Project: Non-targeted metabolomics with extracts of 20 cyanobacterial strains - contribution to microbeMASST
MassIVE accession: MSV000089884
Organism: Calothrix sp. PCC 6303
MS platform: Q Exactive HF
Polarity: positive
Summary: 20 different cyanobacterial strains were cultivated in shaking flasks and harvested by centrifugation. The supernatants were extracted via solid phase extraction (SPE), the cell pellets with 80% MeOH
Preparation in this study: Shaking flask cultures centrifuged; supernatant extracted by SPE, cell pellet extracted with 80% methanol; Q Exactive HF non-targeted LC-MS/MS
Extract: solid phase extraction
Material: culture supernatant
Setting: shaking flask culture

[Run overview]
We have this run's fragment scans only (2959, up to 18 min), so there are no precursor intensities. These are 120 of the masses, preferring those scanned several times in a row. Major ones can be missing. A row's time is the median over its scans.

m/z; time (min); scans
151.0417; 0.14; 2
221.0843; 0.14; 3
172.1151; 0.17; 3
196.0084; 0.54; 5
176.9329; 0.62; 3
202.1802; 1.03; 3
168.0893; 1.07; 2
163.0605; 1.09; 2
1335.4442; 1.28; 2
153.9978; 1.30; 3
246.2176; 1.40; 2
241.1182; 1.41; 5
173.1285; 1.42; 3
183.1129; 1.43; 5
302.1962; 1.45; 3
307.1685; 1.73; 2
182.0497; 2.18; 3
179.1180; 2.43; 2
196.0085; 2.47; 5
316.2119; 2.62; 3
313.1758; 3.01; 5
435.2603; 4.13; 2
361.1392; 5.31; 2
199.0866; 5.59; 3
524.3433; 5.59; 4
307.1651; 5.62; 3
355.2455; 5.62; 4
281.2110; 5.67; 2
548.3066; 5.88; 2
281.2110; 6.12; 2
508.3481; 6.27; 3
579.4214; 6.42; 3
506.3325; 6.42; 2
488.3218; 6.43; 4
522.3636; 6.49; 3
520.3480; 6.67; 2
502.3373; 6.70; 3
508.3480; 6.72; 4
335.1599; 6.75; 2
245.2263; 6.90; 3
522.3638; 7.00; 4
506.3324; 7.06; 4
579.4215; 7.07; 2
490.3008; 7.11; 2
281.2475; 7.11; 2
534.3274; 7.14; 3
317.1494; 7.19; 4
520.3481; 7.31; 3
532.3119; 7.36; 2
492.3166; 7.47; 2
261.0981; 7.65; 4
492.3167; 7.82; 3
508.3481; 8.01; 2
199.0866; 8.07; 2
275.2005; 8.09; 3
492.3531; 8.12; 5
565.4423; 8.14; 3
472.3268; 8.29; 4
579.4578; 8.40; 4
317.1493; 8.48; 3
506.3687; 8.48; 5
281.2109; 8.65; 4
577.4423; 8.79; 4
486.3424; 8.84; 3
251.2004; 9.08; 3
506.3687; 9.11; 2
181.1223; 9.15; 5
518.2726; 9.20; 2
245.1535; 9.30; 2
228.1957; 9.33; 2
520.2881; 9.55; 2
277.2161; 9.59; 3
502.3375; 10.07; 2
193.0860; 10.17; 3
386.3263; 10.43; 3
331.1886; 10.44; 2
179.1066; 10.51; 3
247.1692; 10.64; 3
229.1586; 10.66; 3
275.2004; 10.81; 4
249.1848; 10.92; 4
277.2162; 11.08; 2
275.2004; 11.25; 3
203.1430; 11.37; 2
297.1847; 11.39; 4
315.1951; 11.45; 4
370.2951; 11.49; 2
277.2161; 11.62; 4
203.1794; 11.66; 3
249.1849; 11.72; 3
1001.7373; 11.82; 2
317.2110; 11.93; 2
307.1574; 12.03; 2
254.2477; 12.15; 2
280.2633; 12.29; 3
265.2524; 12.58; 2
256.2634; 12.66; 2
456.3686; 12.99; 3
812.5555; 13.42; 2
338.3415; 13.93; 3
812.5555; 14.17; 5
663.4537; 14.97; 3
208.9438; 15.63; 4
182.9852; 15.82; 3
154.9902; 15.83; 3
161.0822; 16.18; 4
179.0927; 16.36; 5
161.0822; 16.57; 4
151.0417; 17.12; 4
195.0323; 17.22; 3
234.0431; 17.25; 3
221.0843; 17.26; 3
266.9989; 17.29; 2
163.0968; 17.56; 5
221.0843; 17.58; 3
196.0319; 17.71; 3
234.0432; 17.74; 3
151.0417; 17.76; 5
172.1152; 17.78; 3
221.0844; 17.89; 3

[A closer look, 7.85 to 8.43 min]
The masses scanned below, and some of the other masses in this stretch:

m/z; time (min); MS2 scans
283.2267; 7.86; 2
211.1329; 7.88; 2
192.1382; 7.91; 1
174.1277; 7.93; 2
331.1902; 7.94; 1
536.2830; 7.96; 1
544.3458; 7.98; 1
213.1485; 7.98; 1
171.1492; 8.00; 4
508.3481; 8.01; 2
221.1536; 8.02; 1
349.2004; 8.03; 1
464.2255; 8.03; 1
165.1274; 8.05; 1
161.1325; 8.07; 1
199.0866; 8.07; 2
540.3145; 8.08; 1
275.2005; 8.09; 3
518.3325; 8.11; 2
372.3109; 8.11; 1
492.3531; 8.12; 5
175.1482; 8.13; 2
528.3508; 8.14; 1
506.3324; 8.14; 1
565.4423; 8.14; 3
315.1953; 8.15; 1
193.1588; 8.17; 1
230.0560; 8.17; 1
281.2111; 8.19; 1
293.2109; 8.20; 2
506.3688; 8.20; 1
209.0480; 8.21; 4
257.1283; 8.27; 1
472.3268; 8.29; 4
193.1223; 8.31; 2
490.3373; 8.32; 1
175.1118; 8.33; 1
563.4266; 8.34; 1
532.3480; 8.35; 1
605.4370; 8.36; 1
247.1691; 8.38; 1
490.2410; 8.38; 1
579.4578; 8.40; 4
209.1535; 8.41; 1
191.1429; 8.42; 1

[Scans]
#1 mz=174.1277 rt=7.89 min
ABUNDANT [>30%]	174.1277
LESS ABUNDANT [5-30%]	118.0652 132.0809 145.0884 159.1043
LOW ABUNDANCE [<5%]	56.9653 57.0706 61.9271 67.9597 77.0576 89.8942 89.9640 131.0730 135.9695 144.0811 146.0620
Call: [M+H]+ of C12H15N; best candidate, uncertain: 2,2,4-Trimethyl-1,2-dihydroquinoline, CC1=CC(C)(C)Nc2ccccc21.
Assigned peaks: m/z 174.1277 C12H16N+ precursor; m/z 159.1043 C11H13N+•; m/z 145.0884 C10H11N+•; m/z 144.0811 C10H10N+ loss of C2H6; m/z 132.0809 C9H10N+ loss of C3H6; m/z 131.0730 C9H9N+•; m/z 118.0652 C8H8N+ loss of C4H8; m/z 57.0706 C4H9+
Possible structures for C12H15N [M+H]+ (probability): 2,2,4-Trimethyl-1,2-dihydroquinoline, CC1=CC(C)(C)Nc2ccccc21: 57%; 3-tert-butyl-1H-indole, CC(C)(C)c1c[nH]c2ccccc12: 6%; 2-tert-butyl-3H-indole, CC(C)(C)C1=Nc2ccccc2C1: 4%; not listed: 33%

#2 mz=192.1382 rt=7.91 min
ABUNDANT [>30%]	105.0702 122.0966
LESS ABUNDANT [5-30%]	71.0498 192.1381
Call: Ion C12H18NO+, likely [M+H]+ of C12H17NO; structure open.
Assigned peaks: m/z 192.1381 C12H18NO+ precursor; m/z 122.0966 C8H12N+ loss of C4H6O; m/z 105.0702 C8H9+ loss of C4H9NO; m/z 71.0498 C4H7O+

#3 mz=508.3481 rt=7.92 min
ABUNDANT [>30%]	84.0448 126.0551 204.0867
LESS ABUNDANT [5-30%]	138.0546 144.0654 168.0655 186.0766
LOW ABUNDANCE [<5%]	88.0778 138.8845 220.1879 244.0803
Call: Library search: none. No confident formula. By mass alone: 168.0655 C8H10NO3+, 144.0654 C6H10NO3+, 126.0551 C6H8NO2+, 84.0448 C4H6NO+. Often a marker: 84.0448 (glutamate or glutamine fragment); isomers are possible.

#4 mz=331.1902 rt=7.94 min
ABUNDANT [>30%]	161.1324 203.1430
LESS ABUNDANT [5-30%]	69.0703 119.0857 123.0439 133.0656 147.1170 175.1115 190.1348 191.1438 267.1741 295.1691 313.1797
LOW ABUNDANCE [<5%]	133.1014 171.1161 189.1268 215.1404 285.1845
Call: Ion C20H27O4+, likely [M+H]+ of C20H26O4; structure open.
Assigned peaks: m/z 313.1797 C20H25O3+ loss of H2O; m/z 295.1691 C20H23O2+ loss of 2 H2O; m/z 267.1741 C19H23O+ loss of CH2O2 + H2O; m/z 203.1430 C14H19O+; m/z 191.1438 C13H19O+; m/z 190.1348 C13H18O+•; m/z 189.1268 C13H17O+; m/z 175.1115 C12H15O+; m/z 161.1324 C12H17+; m/z 147.1170 C11H15+; m/z 133.0656 C9H9O+; m/z 123.0439 C7H7O2+; m/z 119.0857 C9H11+; m/z 69.0703 C5H9+

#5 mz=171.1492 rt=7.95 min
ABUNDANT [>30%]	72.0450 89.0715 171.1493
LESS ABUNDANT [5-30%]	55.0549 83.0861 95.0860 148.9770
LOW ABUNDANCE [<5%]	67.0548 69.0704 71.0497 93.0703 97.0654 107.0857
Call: Ion C9H19N2O+, likely [M+H]+ of C9H18N2O; structure open.
Assigned peaks: m/z 171.1493 C9H19N2O+ precursor; m/z 95.0860 C7H11+ loss of C2H8N2O; m/z 93.0703 C7H9+; m/z 89.0715 C3H9N2O+ loss of C6H10; m/z 83.0861 C6H11+ loss of C3H8N2O; m/z 72.0450 C3H6NO+ loss of C6H13N; m/z 55.0549 C4H7+
Possible structures for C9H18N2O [M+H]+ (probability): 3-Cyclohexyl-1,1-dimethylurea, CN(C)C(=O)NC1CCCCC1: 28%; not listed: 72%

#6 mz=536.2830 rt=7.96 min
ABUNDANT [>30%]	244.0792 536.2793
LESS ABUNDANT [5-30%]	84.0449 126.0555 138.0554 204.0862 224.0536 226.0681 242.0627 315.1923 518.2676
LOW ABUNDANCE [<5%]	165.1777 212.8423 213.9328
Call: Tentative composition C26H43NNaO9+.
Assigned peaks: m/z 536.2793 C26H43NNaO9+ precursor; m/z 244.0792 C8H15NNaO6+; m/z 226.0681 C8H13NNaO5+; m/z 224.0536 C8H11NNaO5+; m/z 204.0862 C8H14NO5+; m/z 138.0554 C7H8NO2+; m/z 126.0555 C6H8NO2+; m/z 84.0449 C4H6NO+

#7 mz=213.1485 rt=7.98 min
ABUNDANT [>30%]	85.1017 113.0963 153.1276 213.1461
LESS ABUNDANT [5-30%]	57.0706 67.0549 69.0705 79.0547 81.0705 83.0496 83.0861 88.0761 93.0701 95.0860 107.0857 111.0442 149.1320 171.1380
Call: The ion is C12H21O3+.
Assigned peaks: m/z 171.1380 C10H19O2+ loss of C2H2O; m/z 153.1276 C10H17O+ loss of C2H4O2; m/z 149.1320 C11H17+ loss of CH2O2 + H2O; m/z 113.0963 C7H13O+; m/z 111.0442 C6H7O2+; m/z 107.0857 C8H11+; m/z 95.0860 C7H11+; m/z 93.0701 C7H9+; m/z 85.1017 C6H13+; m/z 83.0861 C6H11+; m/z 83.0496 C5H7O+; m/z 81.0705 C6H9+; m/z 79.0547 C6H7+; m/z 69.0705 C5H9+; m/z 67.0549 C5H7+; m/z 57.0706 C4H9+

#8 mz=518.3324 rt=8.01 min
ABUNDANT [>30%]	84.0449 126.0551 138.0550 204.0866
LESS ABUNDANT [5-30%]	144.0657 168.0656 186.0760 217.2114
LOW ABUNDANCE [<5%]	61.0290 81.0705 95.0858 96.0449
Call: The ion is C26H48NO9+. Likely class: Organooxygen compounds.
Assigned peaks: m/z 204.0866 C8H14NO5+; m/z 186.0760 C8H12NO4+; m/z 168.0656 C8H10NO3+; m/z 144.0657 C6H10NO3+; m/z 138.0550 C7H8NO2+; m/z 126.0551 C6H8NO2+; m/z 84.0449 C4H6NO+

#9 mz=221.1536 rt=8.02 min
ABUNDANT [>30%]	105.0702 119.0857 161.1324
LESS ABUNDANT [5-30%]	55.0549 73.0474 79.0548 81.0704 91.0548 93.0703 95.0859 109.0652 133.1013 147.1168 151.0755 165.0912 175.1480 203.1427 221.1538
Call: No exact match. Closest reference: Dihydrojasmonic Acid, CCCCCC1C(=O)CCC1CC(=O)O ([M+H-H2O]+ 195.1380), shifted by +26.0157 (+C2H2). 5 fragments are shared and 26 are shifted. Ion formula C14H21O2+. Most simply C2H2 more (two carbons and a double bond), position undetermined. Treat the relationship as a lead only.
Assigned peaks: m/z 221.1538 C14H21O2+ precursor; m/z 203.1427 C14H19O+ loss of H2O; m/z 175.1480 C13H19+ loss of CH2O2; m/z 165.0912 C10H13O2+ loss of C4H8; m/z 161.1324 C12H17+ loss of C2H4O2; m/z 151.0755 C9H11O2+ loss of C5H10; m/z 147.1168 C11H15+ loss of C3H6O2; m/z 133.1013 C10H13+ loss of C4H8O2; m/z 119.0857 C9H11+; m/z 109.0652 C7H9O+; m/z 105.0702 C8H9+; m/z 95.0859 C7H11+; m/z 93.0703 C7H9+; m/z 91.0548 C7H7+; m/z 81.0704 C6H9+; m/z 79.0548 C6H7+; m/z 55.0549 C4H7+

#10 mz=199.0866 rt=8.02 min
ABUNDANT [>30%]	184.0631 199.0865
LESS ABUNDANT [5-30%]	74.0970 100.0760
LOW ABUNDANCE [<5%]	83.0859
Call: Tentative composition C12H11N2O+.
Assigned peaks: m/z 199.0865 C12H11N2O+ precursor; m/z 184.0631 C11H8N2O+•
Possible structures for C12H10N2O [M+H]+ (probability): 1-Methoxy-9h-pyrido[3,4-b]indole, COc1nccc2c1[nH]c1ccccc12: 20%; 3-methoxy-9H-pyrido[3,4-b]indole, COc1cc2c(cn1)[nH]c1ccccc12: 6%; not listed: 74%

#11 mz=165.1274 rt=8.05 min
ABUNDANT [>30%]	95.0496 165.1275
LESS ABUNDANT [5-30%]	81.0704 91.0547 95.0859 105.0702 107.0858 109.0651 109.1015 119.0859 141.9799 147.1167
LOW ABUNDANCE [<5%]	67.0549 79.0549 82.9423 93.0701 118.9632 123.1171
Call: The ion is C11H17O+.
Assigned peaks: m/z 165.1275 C11H17O+ precursor; m/z 147.1167 C11H15+ loss of H2O; m/z 123.1171 C9H15+ loss of C2H2O; m/z 119.0859 C9H11+ loss of C2H6O; m/z 109.1015 C8H13+ loss of C3H4O; m/z 109.0651 C7H9O+ loss of C4H8; m/z 107.0858 C8H11+ loss of C3H6O; m/z 105.0702 C8H9+ loss of C3H8O; m/z 95.0859 C7H11+ loss of C4H6O; m/z 95.0496 C6H7O+ loss of C5H10; m/z 93.0701 C7H9+ loss of C4H8O; m/z 91.0547 C7H7+ loss of C4H10O; m/z 81.0704 C6H9+ loss of C5H8O; m/z 79.0549 C6H7+ loss of C5H10O; m/z 67.0549 C5H7+ loss of C6H10O

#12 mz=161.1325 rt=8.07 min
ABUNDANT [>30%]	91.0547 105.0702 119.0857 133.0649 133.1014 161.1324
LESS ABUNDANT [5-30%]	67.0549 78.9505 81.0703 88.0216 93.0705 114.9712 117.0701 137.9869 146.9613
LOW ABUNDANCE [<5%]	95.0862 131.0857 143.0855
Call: The ion is C12H17+.
Assigned peaks: m/z 161.1324 C12H17+ precursor; m/z 133.1014 C10H13+ loss of C2H4; m/z 131.0857 C10H11+ loss of C2H6; m/z 119.0857 C9H11+ loss of C3H6; m/z 117.0701 C9H9+ loss of C3H8; m/z 105.0702 C8H9+ loss of C4H8; m/z 95.0862 C7H11+ loss of C5H6; m/z 93.0705 C7H9+ loss of C5H8; m/z 91.0547 C7H7+ loss of C5H10; m/z 81.0703 C6H9+ loss of C6H8; m/z 67.0549 C5H7+ loss of C7H10
Possible structures for C12H18O [M+H-H2O]+ (probability): 1-ethenyl-2-methyl-5-prop-1-en-2-ylcyclohex-2-en-1-ol, C=CC1(O)CC(C(=C)C)CC=C1C: 4%; CC1(C)C2CC=C(C3(O)CC3)C1C2: 4%; 3-(6,6-dimethyl-2-bicyclo[3.1.1]hept-2-enyl)prop-2-en-1-ol, CC1(C)C2CC=C(C=CCO)C1C2: 4%; 4,7-dimethyl-2,3,4,4a,5,6-hexahydronaphthalen-2-ol, CC1=CC2=CC(O)CC(C)C2CC1: 3%; not listed: 85%

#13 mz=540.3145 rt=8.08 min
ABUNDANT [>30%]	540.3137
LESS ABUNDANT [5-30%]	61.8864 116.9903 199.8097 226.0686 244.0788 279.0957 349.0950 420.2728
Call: Tentative composition C26H47NNaO9+. This ion alone may not settle the call.
Assigned peaks: m/z 540.3137 C26H47NNaO9+ precursor; m/z 420.2728 C22H39NNaO5+; m/z 244.0788 C8H15NNaO6+; m/z 226.0686 C8H13NNaO5+

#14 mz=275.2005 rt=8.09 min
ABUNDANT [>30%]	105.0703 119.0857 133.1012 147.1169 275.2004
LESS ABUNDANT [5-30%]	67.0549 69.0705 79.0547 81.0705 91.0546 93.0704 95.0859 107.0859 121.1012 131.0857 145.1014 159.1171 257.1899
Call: The ion is C18H27O2+. Likely class: Fatty Acyls.
Assigned peaks: m/z 275.2004 C18H27O2+ precursor; m/z 257.1899 C18H25O+ loss of H2O; m/z 159.1171 C12H15+; m/z 147.1169 C11H15+; m/z 145.1014 C11H13+; m/z 133.1012 C10H13+; m/z 131.0857 C10H11+; m/z 121.1012 C9H13+; m/z 119.0857 C9H11+; m/z 107.0859 C8H11+; m/z 105.0703 C8H9+; m/z 95.0859 C7H11+; m/z 93.0704 C7H9+; m/z 91.0546 C7H7+; m/z 81.0705 C6H9+; m/z 79.0547 C6H7+; m/z 69.0705 C5H9+; m/z 67.0549 C5H7+

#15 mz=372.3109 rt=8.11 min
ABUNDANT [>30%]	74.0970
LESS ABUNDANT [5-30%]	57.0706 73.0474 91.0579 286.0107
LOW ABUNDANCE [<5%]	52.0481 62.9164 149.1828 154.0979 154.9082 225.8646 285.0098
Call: The ion is C21H42NO4+.
Assigned peaks: m/z 74.0970 C4H12N+; m/z 57.0706 C4H9+

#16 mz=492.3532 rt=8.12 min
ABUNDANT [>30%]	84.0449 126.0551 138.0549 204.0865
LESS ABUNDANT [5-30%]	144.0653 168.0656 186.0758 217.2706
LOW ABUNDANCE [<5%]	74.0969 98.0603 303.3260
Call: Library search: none. No confident formula. By mass alone: 168.0656 C8H10NO3+, 144.0653 C6H10NO3+, 138.0549 C7H8NO2+, 126.0551 C6H8NO2+, 84.0449 C4H6NO+. Often a marker: 84.0449 (glutamate or glutamine fragment); isomers are possible.

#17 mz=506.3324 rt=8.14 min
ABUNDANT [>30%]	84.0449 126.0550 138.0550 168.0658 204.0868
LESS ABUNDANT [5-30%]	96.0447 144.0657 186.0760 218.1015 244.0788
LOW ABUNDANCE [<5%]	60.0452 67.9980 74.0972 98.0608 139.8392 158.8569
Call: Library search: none. No confident formula. By mass alone: 168.0658 C8H10NO3+, 144.0657 C6H10NO3+, 138.0550 C7H8NO2+, 126.0550 C6H8NO2+, 96.0447 C5H6NO+, 84.0449 C4H6NO+. Often a marker: 84.0449 (glutamate or glutamine fragment); isomers are possible.

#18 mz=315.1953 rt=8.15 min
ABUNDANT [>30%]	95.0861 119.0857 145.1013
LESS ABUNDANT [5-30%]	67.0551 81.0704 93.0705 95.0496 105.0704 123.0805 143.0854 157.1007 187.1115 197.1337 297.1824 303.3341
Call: The ion is C20H27O3+.
Assigned peaks: m/z 197.1337 C15H17+; m/z 187.1115 C13H15O+; m/z 157.1007 C12H13+; m/z 145.1013 C11H13+; m/z 143.0854 C11H11+; m/z 123.0805 C8H11O+; m/z 119.0857 C9H11+; m/z 105.0704 C8H9+; m/z 95.0861 C7H11+; m/z 95.0496 C6H7O+; m/z 93.0705 C7H9+; m/z 81.0704 C6H9+; m/z 67.0551 C5H7+

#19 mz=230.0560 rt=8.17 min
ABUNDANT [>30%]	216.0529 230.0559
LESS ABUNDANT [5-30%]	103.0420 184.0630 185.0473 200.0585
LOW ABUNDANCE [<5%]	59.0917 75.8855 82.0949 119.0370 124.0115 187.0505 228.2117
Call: Ion C11H8N3O3+, likely [M+H]+ of C11H7N3O3; structure open.

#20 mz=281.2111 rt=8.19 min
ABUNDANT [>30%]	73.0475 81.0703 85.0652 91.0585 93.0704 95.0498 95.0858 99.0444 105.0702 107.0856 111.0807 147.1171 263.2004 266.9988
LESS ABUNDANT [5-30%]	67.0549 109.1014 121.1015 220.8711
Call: Ion C17H29O3+, likely [M+H]+ of C17H28O3; structure open.
Assigned peaks: m/z 263.2004 C17H27O2+ loss of H2O; m/z 147.1171 C11H15+; m/z 121.1015 C9H13+; m/z 111.0807 C7H11O+; m/z 109.1014 C8H13+; m/z 107.0856 C8H11+; m/z 105.0702 C8H9+; m/z 99.0444 C5H7O2+; m/z 95.0858 C7H11+; m/z 95.0498 C6H7O+; m/z 93.0704 C7H9+; m/z 85.0652 C5H9O+; m/z 81.0703 C6H9+; m/z 67.0549 C5H7+

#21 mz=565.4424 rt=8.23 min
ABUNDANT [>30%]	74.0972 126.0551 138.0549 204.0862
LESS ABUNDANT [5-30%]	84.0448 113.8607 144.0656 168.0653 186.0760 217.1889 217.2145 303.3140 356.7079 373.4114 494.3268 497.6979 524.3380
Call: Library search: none. No confident formula. By mass alone: 144.0656 C6H10NO3+, 138.0549 C7H8NO2+, 126.0551 C6H8NO2+, 84.0448 C4H6NO+. Often a marker: 84.0448 (glutamate or glutamine fragment); isomers are possible.

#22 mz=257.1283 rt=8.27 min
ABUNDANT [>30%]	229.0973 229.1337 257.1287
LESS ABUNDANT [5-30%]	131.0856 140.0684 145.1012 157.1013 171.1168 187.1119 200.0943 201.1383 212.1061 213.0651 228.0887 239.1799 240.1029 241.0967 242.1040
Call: The ion is C15H17N2O2+.
Assigned peaks: m/z 257.1287 C15H17N2O2+ precursor; m/z 241.0967 C14H13N2O2+ loss of CH4; m/z 240.1029 C15H14NO2+ loss of NH3; m/z 229.1337 C14H17N2O+ loss of CO; m/z 229.0973 C13H13N2O2+ loss of C2H4; m/z 201.1383 C13H17N2+ loss of C2O2; m/z 187.1119 C13H15O+ loss of C2H2N2O; m/z 171.1168 C13H15+ loss of C2H2N2O2; m/z 157.1013 C12H13+; m/z 145.1012 C11H13+; m/z 131.0856 C10H11+

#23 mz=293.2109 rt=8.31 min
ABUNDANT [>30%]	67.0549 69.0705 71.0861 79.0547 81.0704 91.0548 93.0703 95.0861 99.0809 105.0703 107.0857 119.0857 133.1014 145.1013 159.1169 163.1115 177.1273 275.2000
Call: The ion is C18H29O3+.
Assigned peaks: m/z 177.1273 C12H17O+; m/z 163.1115 C11H15O+; m/z 159.1169 C12H15+; m/z 145.1013 C11H13+; m/z 133.1014 C10H13+; m/z 119.0857 C9H11+; m/z 107.0857 C8H11+; m/z 105.0703 C8H9+; m/z 99.0809 C6H11O+; m/z 95.0861 C7H11+; m/z 93.0703 C7H9+; m/z 91.0548 C7H7+; m/z 81.0704 C6H9+; m/z 79.0547 C6H7+; m/z 71.0861 C5H11+; m/z 69.0705 C5H9+; m/z 67.0549 C5H7+

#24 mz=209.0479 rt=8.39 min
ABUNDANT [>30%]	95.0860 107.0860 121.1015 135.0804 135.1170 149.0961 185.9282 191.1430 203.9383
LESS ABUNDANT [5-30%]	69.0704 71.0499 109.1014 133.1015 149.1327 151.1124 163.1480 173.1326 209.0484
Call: Reads as inorganic or metal-containing ion. A better scan would help confirm this.

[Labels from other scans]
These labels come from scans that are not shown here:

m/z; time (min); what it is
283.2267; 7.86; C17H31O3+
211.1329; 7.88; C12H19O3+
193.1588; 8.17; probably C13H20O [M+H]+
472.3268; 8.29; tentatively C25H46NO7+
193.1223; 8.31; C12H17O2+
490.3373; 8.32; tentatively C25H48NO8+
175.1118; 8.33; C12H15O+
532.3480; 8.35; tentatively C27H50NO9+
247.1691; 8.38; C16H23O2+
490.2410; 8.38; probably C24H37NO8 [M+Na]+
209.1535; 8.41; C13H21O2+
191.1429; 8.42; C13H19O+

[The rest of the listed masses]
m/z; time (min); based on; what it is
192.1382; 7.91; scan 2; probably C12H17NO [M+H]+
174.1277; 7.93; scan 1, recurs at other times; tentatively 2,2,4-Trimethyl-1,2-dihydroquinoline, C12H15N [M+H]+, usually a lab contaminant (perhaps background, or a peak's tail)
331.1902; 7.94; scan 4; probably C20H26O4 [M+H]+
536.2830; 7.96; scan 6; tentatively C26H43NNaO9+
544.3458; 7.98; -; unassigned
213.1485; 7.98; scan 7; C12H21O3+
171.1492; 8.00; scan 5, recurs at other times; probably C9H18N2O [M+H]+ (perhaps background, or a peak's tail)
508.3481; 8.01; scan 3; unassigned
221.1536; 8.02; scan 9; C14H21O2+
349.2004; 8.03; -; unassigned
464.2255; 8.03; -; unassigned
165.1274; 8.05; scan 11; C11H17O+
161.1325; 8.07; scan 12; C12H17+
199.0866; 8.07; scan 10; tentatively C12H11N2O+
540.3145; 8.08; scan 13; tentatively C26H47NNaO9+
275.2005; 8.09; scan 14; C18H27O2+
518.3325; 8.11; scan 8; C26H48NO9+
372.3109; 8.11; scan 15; C21H42NO4+
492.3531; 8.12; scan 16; unassigned
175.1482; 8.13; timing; probably [M+H-H2O]+ of the molecule that gives 193.1588 (C13H20O)
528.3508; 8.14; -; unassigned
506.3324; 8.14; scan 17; unassigned
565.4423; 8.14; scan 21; unassigned
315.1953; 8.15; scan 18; C20H27O3+
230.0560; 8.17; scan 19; probably C11H7N3O3 [M+H]+
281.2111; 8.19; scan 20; probably C17H28O3 [M+H]+
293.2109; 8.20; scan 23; C18H29O3+
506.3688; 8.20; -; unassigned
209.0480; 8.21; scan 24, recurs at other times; probably an inorganic or metal-containing ion (perhaps background, or a peak's tail)
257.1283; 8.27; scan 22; C15H17N2O2+
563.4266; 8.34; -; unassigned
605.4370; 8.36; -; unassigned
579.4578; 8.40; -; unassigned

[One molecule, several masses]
- At 8.17 min, 2 masses probably come from one molecule, C13H20O: 193.1588 [M+H]+ and 175.1482 [M+H-H2O]+.